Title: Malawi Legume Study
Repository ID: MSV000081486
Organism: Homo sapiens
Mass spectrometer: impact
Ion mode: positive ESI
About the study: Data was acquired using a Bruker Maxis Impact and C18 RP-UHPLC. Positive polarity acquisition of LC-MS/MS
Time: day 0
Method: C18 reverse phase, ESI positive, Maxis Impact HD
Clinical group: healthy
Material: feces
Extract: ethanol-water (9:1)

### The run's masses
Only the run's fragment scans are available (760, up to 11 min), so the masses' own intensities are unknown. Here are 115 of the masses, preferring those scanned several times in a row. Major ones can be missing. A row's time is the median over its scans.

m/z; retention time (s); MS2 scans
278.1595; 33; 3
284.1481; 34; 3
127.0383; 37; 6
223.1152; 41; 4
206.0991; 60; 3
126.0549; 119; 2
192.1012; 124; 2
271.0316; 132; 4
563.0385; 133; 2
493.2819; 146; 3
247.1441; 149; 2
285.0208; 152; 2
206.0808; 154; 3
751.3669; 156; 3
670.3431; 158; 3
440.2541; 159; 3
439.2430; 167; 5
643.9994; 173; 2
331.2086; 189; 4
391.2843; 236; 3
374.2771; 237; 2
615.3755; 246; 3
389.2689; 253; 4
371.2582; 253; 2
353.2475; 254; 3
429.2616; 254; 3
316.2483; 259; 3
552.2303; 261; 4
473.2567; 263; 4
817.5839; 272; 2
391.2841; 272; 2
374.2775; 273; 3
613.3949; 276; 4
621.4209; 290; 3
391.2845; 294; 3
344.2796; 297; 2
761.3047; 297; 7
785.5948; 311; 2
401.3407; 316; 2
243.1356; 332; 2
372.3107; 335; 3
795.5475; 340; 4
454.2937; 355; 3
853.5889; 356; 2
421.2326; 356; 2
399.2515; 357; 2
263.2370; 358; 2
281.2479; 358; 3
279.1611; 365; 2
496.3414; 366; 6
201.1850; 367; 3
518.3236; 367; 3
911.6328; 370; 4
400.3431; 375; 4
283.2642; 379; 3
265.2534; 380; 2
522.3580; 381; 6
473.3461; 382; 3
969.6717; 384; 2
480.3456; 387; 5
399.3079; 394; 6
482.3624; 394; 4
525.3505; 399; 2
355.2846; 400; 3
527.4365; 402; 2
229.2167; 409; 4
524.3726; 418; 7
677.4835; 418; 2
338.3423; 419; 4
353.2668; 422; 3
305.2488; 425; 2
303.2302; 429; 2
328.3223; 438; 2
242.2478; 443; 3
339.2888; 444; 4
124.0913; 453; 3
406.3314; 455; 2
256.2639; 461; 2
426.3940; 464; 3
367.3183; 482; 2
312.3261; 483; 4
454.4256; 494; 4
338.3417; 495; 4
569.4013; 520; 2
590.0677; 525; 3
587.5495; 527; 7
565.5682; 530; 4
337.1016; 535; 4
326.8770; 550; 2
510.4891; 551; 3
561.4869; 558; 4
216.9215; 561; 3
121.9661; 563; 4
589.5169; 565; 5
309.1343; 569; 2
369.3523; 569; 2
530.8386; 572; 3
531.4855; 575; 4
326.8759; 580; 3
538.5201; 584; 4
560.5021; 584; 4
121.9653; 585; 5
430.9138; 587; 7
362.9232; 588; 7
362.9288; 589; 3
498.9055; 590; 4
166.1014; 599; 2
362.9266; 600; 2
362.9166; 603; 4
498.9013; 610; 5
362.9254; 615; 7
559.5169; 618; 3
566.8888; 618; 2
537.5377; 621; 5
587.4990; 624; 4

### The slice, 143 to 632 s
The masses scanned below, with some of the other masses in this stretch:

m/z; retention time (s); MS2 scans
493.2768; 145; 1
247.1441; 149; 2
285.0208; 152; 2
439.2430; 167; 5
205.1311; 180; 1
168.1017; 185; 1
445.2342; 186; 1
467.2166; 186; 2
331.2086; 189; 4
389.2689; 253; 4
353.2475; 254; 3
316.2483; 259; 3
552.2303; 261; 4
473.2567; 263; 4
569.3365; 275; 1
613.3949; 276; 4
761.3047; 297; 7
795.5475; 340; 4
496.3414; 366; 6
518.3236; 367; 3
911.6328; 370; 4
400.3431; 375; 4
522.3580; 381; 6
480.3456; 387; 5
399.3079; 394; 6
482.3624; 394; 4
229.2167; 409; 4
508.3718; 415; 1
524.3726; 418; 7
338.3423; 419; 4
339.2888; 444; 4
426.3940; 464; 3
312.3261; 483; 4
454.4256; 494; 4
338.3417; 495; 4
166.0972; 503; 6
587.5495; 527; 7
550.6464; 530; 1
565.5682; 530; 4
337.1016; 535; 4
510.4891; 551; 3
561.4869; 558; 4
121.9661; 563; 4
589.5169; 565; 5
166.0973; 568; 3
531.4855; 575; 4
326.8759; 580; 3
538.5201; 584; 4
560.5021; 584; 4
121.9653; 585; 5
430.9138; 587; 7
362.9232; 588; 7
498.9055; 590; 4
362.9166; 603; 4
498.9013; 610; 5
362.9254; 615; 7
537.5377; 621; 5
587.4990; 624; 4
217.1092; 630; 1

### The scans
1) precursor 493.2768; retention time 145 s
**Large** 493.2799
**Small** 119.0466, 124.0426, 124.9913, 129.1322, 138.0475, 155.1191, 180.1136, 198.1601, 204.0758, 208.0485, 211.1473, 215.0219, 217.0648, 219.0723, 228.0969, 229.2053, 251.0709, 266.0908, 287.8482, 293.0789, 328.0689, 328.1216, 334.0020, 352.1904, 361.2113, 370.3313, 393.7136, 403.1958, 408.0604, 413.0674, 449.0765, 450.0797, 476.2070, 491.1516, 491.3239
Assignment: Ion formula probably C28H37N4O4+. A better scan would help confirm this. (p = 0.50).
Chance of each structure for C28H36N4O4 [M+H]+: O=C1C2c3cc(ccc3OC2c2ccc(O)cc2)C2CC(O)=NCCCN1CCCCNCCCN2 19%; O=C1CC2NCCCNCCCCN(CCCN1)C(=O)C1c3c(cccc32)OC1c1ccc(O)cc1 6%; O=C1CC2NCCCNCCCCN(CCCN1)C(=O)C=Cc1ccc(O)c(c1)Oc1ccc2cc1 3%; not listed 72%
Peaks: 493.2799 = precursor; 361.2113 = C20H29N2O4+ (C8H8N2 lost); 352.1904 = C22H26NO3+ (C6H11N3O lost); 266.0908 = C15H12N3O2+; 251.0709 = C16H11O3+; 228.0969 = C9H14N3O4+; 217.0648 = C16H9O+; 211.1473 = C16H19+; 204.0758 = C10H10N3O2+; 198.1601 = C10H20N3O+; 180.1136 = C9H14N3O+; 155.1191 = C8H15N2O+

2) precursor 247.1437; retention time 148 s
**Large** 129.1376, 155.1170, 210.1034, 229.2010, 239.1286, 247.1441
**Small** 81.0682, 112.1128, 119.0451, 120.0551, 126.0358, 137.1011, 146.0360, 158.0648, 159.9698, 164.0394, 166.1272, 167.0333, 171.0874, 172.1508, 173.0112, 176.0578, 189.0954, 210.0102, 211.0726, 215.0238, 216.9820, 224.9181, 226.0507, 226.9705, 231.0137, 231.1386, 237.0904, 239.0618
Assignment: Ion formula probably C14H19N2O2+. A better scan would help confirm this.

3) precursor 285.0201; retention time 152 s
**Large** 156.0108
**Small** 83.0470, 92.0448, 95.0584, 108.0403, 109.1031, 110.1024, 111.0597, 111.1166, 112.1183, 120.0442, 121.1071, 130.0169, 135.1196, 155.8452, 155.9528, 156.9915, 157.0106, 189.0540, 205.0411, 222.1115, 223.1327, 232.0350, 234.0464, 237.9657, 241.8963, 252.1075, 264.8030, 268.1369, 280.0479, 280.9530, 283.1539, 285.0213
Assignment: [M+H]+ of C10H9ClN4O2S; best candidate, uncertain: Sulfachloropyridazine, Nc1ccc(S(=O)(=O)Nc2ccc(Cl)nn2)cc1. (p = 0.60).
Chance of each structure for C10H9ClN4O2S [M+H]+: Sulfachloropyridazine, Nc1ccc(S(=O)(=O)Nc2ccc(Cl)nn2)cc1 60%; not listed 40%
Peaks: 285.0213 = precursor; 156.9915 = C4H2ClN4O+ (C6H8OS lost); 156.0108 = C6H6NO2S+ (C4H4ClN3 lost); 130.0169 = C4H5ClN3+ (C6H5NO2S lost)

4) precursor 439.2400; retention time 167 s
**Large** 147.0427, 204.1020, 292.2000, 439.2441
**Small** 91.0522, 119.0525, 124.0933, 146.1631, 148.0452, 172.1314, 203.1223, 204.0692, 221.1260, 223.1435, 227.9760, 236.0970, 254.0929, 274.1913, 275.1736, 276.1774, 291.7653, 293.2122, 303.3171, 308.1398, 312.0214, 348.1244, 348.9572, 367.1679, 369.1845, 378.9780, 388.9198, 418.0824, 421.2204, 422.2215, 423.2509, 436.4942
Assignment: [M+H]+ of C25H31N3O4; a weak lead is Dicoumaroyl Spermidine, O=C(C=Cc1ccc(O)cc1)NCCCCNCCCNC(=O)C=Cc1ccc(O)cc1 or something close to it. The selected precursor is its M+1 isotope peak. (p = 0.51)

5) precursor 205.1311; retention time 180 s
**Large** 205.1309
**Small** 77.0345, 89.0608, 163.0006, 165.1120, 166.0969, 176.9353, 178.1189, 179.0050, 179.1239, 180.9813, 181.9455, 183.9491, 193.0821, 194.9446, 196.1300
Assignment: Ion formula C10H18N2NaO+; adduct and structure open. A better scan would help confirm this. (p = 0.92).
Peaks: 205.1309 = precursor; 178.1189 = C9H17NNaO+ (HCN lost)

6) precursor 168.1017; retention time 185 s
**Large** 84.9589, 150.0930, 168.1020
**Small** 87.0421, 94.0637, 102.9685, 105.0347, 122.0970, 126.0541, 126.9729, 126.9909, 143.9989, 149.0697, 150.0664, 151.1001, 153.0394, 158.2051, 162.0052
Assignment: Ion formula C9H14NO2+; adduct and structure open. Much of the strong signal is not assigned to this ion.

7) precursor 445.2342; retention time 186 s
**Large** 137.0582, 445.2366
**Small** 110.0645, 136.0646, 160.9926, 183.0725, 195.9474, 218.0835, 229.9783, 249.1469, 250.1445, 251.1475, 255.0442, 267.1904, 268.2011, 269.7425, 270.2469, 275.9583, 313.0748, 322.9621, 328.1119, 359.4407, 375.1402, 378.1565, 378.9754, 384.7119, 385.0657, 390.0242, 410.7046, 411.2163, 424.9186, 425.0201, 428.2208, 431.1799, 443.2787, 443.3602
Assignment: Ion formula probably C24H33N2O6+.

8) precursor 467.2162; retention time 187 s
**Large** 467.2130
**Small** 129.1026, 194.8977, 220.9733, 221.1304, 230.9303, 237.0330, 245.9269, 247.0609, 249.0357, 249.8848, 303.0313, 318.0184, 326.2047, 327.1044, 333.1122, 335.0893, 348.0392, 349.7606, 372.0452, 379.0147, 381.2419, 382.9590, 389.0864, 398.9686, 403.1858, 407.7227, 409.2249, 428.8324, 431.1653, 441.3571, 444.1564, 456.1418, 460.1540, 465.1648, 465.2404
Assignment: Ion formula probably C24H32N2NaO6+. Another ion of the same compound would help confirm this.

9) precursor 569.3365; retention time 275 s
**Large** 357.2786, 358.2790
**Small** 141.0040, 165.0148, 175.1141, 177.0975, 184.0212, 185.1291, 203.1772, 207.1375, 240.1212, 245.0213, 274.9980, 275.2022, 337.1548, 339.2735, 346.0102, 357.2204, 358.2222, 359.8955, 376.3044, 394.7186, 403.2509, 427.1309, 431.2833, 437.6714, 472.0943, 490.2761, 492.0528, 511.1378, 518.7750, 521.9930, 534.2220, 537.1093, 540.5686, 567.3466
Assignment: Ion formula probably C30H49O10+. A better scan would help confirm this. (p = 0.87).
Peaks: 403.2509 = C24H35O5+ (C6H14O5 lost); 357.2786 = C24H37O2+; 275.2022 = C18H27O2+; 207.1375 = C13H19O2+

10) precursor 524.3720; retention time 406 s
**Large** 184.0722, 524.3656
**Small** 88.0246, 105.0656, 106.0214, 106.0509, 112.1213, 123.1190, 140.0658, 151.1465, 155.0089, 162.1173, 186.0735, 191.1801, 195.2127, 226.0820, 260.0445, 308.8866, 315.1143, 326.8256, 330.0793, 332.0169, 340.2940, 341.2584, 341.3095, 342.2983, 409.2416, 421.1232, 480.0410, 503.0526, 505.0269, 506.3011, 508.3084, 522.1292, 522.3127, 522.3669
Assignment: Ion formula C26H55NO7P+; adduct and structure open. (p = 0.99). Class: Glycerophospholipids.
Peaks: 524.3656 = precursor; 191.1801 = C14H23+; 184.0722 = C5H15NO4P+; 106.0509 = C3H8NO3+

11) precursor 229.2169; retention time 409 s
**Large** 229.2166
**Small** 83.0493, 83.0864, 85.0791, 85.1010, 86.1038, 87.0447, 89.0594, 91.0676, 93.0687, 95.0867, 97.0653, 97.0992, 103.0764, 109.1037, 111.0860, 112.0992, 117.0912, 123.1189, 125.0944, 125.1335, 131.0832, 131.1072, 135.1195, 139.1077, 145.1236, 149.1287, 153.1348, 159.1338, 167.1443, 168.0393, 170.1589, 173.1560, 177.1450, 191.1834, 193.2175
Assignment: Ion formula C14H29O2+; adduct and structure open. (p = 1.00). Class: Fatty Acyls.
Peaks: 229.2166 = precursor; 167.1443 = C11H19O+; 145.1236 = C8H17O2+ (C6H12 lost); 131.1072 = C7H15O2+ (C7H14 lost); 125.1335 = C9H17+ (C5H12O2 lost); 117.0912 = C6H13O2+ (C8H16 lost); 103.0764 = C5H11O2+ (C9H18 lost); 97.0653 = C6H9O+; 95.0867 = C7H11+; 93.0687 = C7H9+; 87.0447 = C4H7O2+ (C10H22 lost); 85.1010 = C6H13+ (C8H16O2 lost); 83.0864 = C6H11+ (C8H18O2 lost); 83.0493 = C5H7O+

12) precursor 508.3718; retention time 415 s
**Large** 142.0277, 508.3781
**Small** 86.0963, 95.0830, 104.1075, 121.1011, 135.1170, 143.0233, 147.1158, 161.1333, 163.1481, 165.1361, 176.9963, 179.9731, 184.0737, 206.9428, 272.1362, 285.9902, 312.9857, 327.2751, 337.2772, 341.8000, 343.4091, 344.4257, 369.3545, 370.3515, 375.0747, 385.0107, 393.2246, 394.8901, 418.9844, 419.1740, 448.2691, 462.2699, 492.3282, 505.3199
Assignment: Low-mass fragments fit 163.1481 C12H19+, 161.1333 C12H17+, 135.1170 C10H15+, 121.1011 C9H13+, 104.1075 C5H14NO+, 86.0963 C5H12N+. Formula: undetermined. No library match.

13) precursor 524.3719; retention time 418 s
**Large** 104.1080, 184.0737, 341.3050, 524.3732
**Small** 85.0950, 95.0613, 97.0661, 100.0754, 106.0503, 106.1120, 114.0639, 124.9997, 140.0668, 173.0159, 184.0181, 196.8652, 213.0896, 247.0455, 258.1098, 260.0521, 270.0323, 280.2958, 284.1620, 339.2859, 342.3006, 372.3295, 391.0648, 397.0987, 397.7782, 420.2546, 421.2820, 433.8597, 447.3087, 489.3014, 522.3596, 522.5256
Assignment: Fragments are those of a lysophosphatidylcholine. Mass fits LPC 18:0, C26H54NO7P, as [M+H]+.
Peaks: 524.3732 = precursor; 342.3006 = C20H40NO3+ (C6H15O4P lost); 341.3050 = C21H41O3+ (C5H14NO4P lost); 284.1620 = C11H27NO5P+; 258.1098 = C8H21NO6P+; 184.0737 = C5H15NO4P+; 124.9997 = C2H6O4P+; 106.0503 = C3H8NO3+; 104.1080 = C5H14NO+; 100.0754 = C5H10NO+; 97.0661 = C6H9O+

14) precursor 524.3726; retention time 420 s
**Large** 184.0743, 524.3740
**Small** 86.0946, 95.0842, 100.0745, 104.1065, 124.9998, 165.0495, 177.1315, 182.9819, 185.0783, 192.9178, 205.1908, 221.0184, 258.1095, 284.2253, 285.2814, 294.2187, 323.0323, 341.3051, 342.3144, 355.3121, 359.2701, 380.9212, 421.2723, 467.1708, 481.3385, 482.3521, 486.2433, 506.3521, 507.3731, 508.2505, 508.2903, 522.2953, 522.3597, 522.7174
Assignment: lysophosphatidylcholine; LPC 18:0; C26H54NO7P; [M+H]+. The spectrum gives chain length, not branching or attachment site.
Peaks: 524.3740 = precursor; 421.2723 = C21H42O6P+ (C5H13NO lost); 342.3144 = C24H40N+; 341.3051 = C21H41O3+ (C5H14NO4P lost); 184.0743 = C5H15NO4P+; 124.9998 = C2H6O4P+; 104.1065 = C5H14NO+; 100.0745 = C5H10NO+

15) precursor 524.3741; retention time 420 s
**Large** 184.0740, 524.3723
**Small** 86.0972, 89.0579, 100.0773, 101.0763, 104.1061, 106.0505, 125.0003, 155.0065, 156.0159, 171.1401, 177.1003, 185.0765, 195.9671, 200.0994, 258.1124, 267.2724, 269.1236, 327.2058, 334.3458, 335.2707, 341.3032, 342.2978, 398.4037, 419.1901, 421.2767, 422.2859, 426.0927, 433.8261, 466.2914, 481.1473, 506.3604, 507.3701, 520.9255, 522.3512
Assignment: Fragments are those of a lysophosphatidylcholine. Mass fits LPC 18:0, C26H54NO7P, as [M+H]+. Branching and the place of the chain on the backbone are not determined.
Peaks: 524.3723 = precursor; 506.3604 = C26H53NO6P+ (H2O lost); 341.3032 = C21H41O3+ (C5H14NO4P lost); 184.0740 = C5H15NO4P+; 125.0003 = C2H6O4P+; 106.0505 = C3H8NO3+; 104.1061 = C5H14NO+; 86.0972 = C5H12N+

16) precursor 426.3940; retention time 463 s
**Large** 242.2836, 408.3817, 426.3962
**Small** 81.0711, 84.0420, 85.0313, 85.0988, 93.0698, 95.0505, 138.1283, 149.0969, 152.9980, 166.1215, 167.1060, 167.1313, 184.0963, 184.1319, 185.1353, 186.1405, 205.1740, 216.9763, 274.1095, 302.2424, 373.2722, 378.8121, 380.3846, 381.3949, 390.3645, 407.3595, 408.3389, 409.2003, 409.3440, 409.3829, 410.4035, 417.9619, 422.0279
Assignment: C26H52NO3+; most likely C26H51NO3 as [M+H]+. No structure assigned. (p = 0.95).
Chance of each structure for C26H51NO3 [M+H]+: CCCCCCCCCCCCCCCCNC(=O)CCCCCCCCC(=O)O (in silico) 18%; not listed 82%
Peaks: 426.3962 = precursor; 408.3817 = C26H50NO2+ (H2O lost); 242.2836 = C16H36N+ (C10H16O3 lost); 184.1319 = C10H18NO2+; 166.1215 = C10H16NO+; 138.1283 = C9H16N+; 93.0698 = C7H9+

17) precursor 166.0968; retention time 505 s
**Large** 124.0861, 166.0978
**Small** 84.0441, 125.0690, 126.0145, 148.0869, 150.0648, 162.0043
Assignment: Ion formula C8H12N3O+; adduct and structure open. (p = 0.91).
Peaks: 166.0978 = precursor; 148.0869 = C8H10N3+ (H2O lost); 124.0861 = C6H10N3+ (C2H2O lost); 84.0441 = C4H6NO+ (C4H6N2 lost)

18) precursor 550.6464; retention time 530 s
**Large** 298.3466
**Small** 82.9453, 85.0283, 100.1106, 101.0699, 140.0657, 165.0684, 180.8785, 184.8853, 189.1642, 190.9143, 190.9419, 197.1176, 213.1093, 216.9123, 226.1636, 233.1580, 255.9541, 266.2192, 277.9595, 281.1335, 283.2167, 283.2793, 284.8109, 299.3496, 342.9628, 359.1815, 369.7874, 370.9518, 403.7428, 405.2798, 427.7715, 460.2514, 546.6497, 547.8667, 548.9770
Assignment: Low-mass fragments fit 101.0699 C4H9N2O+, 85.0283 C4H5O2+. Formula: undetermined. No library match.

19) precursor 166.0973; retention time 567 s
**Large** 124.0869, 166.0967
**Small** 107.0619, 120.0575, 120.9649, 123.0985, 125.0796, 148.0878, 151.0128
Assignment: C8H12N3O+; most likely C8H11N3O as [M+H]+. No structure assigned. (p = 0.95).
Chance of each structure for C8H11N3O [M+H]+: N-(4,6-dimethylpyrimidin-2-yl)acetamide, CC(=O)Nc1nc(C)cc(C)n1 5%; N-(2,5-dimethylpyrimidin-4-yl)acetamide, CC(=O)Nc1nc(C)ncc1C (in silico) 5%; not listed 90%
Peaks: 166.0967 = precursor; 148.0878 = C8H10N3+ (H2O lost); 124.0869 = C6H10N3+ (C2H2O lost)

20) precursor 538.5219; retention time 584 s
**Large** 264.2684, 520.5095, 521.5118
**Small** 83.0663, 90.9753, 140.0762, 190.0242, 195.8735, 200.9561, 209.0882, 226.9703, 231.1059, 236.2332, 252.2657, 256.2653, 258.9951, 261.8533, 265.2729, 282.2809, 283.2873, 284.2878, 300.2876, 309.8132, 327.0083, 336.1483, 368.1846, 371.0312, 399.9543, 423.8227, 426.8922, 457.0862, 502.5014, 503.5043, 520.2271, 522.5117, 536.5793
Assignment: Lipid: Cer 18:1;O2/16:0 (C34H67NO3, [M+H]+).
Peaks: 520.5095 = C34H66NO2+ (H2O lost); 502.5014 = C34H64NO+ (2 H2O lost); 282.2809 = C18H36NO+; 264.2684 = C18H34N+

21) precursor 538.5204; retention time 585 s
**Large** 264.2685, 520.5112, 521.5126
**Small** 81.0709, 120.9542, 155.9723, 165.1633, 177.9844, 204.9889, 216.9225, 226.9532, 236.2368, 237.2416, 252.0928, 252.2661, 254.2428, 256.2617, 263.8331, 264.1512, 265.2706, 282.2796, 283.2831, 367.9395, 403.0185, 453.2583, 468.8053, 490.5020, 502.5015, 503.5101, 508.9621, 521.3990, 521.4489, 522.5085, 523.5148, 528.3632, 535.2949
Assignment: Cer 18:1;O2/16:0, C34H67NO3, [M+H]+; ceramide by its class-specific fragments.
Peaks: 520.5112 = C34H66NO2+ (H2O lost); 502.5015 = C34H64NO+ (2 H2O lost); 282.2796 = C18H36NO+; 264.2685 = C18H34N+; 256.2617 = C16H34NO+

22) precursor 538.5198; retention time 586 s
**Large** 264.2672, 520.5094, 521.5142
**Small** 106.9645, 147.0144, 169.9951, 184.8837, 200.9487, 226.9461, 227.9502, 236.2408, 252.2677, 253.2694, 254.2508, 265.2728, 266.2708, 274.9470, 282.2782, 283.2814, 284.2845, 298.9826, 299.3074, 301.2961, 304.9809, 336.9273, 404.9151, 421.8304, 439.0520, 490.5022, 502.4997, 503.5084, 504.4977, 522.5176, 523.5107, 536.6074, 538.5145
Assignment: Level 3: Cer 18:1;O2/16:0 | C34H67NO3 | [M+H]+. Double-bond positions are not determined.
Peaks: 538.5145 = precursor; 520.5094 = C34H66NO2+ (H2O lost); 502.4997 = C34H64NO+ (2 H2O lost); 490.5022 = C33H64NO+ (CH4O2 lost); 282.2782 = C18H36NO+; 264.2672 = C18H34N+; 252.2677 = C17H34N+

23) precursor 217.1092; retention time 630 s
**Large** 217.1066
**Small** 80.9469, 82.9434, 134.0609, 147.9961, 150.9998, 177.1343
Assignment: Likely inorganic or metal-containing ion. A better scan would help confirm this. (p = 0.54)

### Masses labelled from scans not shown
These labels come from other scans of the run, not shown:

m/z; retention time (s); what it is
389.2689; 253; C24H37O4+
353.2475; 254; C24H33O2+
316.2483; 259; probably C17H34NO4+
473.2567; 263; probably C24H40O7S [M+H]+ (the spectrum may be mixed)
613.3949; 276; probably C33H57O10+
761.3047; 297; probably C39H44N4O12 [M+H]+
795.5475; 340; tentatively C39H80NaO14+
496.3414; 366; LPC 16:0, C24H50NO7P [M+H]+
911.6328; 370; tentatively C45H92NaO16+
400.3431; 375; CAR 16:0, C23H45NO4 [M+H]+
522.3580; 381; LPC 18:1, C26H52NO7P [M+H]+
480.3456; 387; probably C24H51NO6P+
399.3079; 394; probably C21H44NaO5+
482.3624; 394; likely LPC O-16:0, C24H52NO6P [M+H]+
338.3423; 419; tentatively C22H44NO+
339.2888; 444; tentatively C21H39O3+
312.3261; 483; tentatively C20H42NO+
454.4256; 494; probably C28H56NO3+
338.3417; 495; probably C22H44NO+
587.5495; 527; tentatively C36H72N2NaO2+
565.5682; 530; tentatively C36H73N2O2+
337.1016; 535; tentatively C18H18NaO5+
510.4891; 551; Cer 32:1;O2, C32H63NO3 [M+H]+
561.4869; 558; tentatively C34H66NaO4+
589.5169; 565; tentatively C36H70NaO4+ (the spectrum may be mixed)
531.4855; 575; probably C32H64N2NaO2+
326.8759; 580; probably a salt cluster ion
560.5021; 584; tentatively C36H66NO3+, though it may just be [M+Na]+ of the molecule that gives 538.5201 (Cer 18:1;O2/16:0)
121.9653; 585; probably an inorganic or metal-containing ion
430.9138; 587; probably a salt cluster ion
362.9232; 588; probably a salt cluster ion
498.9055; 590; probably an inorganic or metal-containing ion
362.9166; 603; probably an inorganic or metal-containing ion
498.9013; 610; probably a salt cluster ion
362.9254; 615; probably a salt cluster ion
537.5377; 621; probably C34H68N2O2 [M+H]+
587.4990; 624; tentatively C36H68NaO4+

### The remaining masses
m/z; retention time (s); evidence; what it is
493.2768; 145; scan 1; tentatively C28H37N4O4+
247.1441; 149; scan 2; tentatively C14H19N2O2+
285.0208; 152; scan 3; tentatively Sulfachloropyridazine, C10H9ClN4O2S [M+H]+, often an added standard
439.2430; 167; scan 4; perhaps an isotope peak of C25H32N3O4+
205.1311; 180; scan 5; probably C10H18N2NaO+
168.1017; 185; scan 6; probably C9H14NO2+ (the spectrum may be mixed)
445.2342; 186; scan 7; tentatively C24H33N2O6+
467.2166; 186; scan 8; tentatively C24H32N2NaO6+
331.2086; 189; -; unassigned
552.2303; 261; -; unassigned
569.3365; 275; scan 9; tentatively C30H49O10+
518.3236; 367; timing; probably [M+Na]+ of the molecule that gives 496.3414 (LPC 16:0)
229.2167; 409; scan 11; C14H29O2+
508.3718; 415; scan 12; unassigned
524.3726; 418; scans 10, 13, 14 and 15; LPC 18:0, C26H54NO7P [M+H]+
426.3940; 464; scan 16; probably C26H51NO3 [M+H]+
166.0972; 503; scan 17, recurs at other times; C8H12N3O+ (perhaps background, or a peak's tail)
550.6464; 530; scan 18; unassigned
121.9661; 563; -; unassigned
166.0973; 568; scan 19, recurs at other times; probably C8H11N3O [M+H]+ (perhaps background, or a peak's tail)
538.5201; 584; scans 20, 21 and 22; Cer 18:1;O2/16:0, C34H67NO3 [M+H]+
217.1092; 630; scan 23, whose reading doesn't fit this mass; unassigned

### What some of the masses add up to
- At 366 s, 2 masses probably come from one molecule, LPC 16:0 (C24H50NO7P): 496.3414 [M+H]+ and 518.3236 [M+Na]+.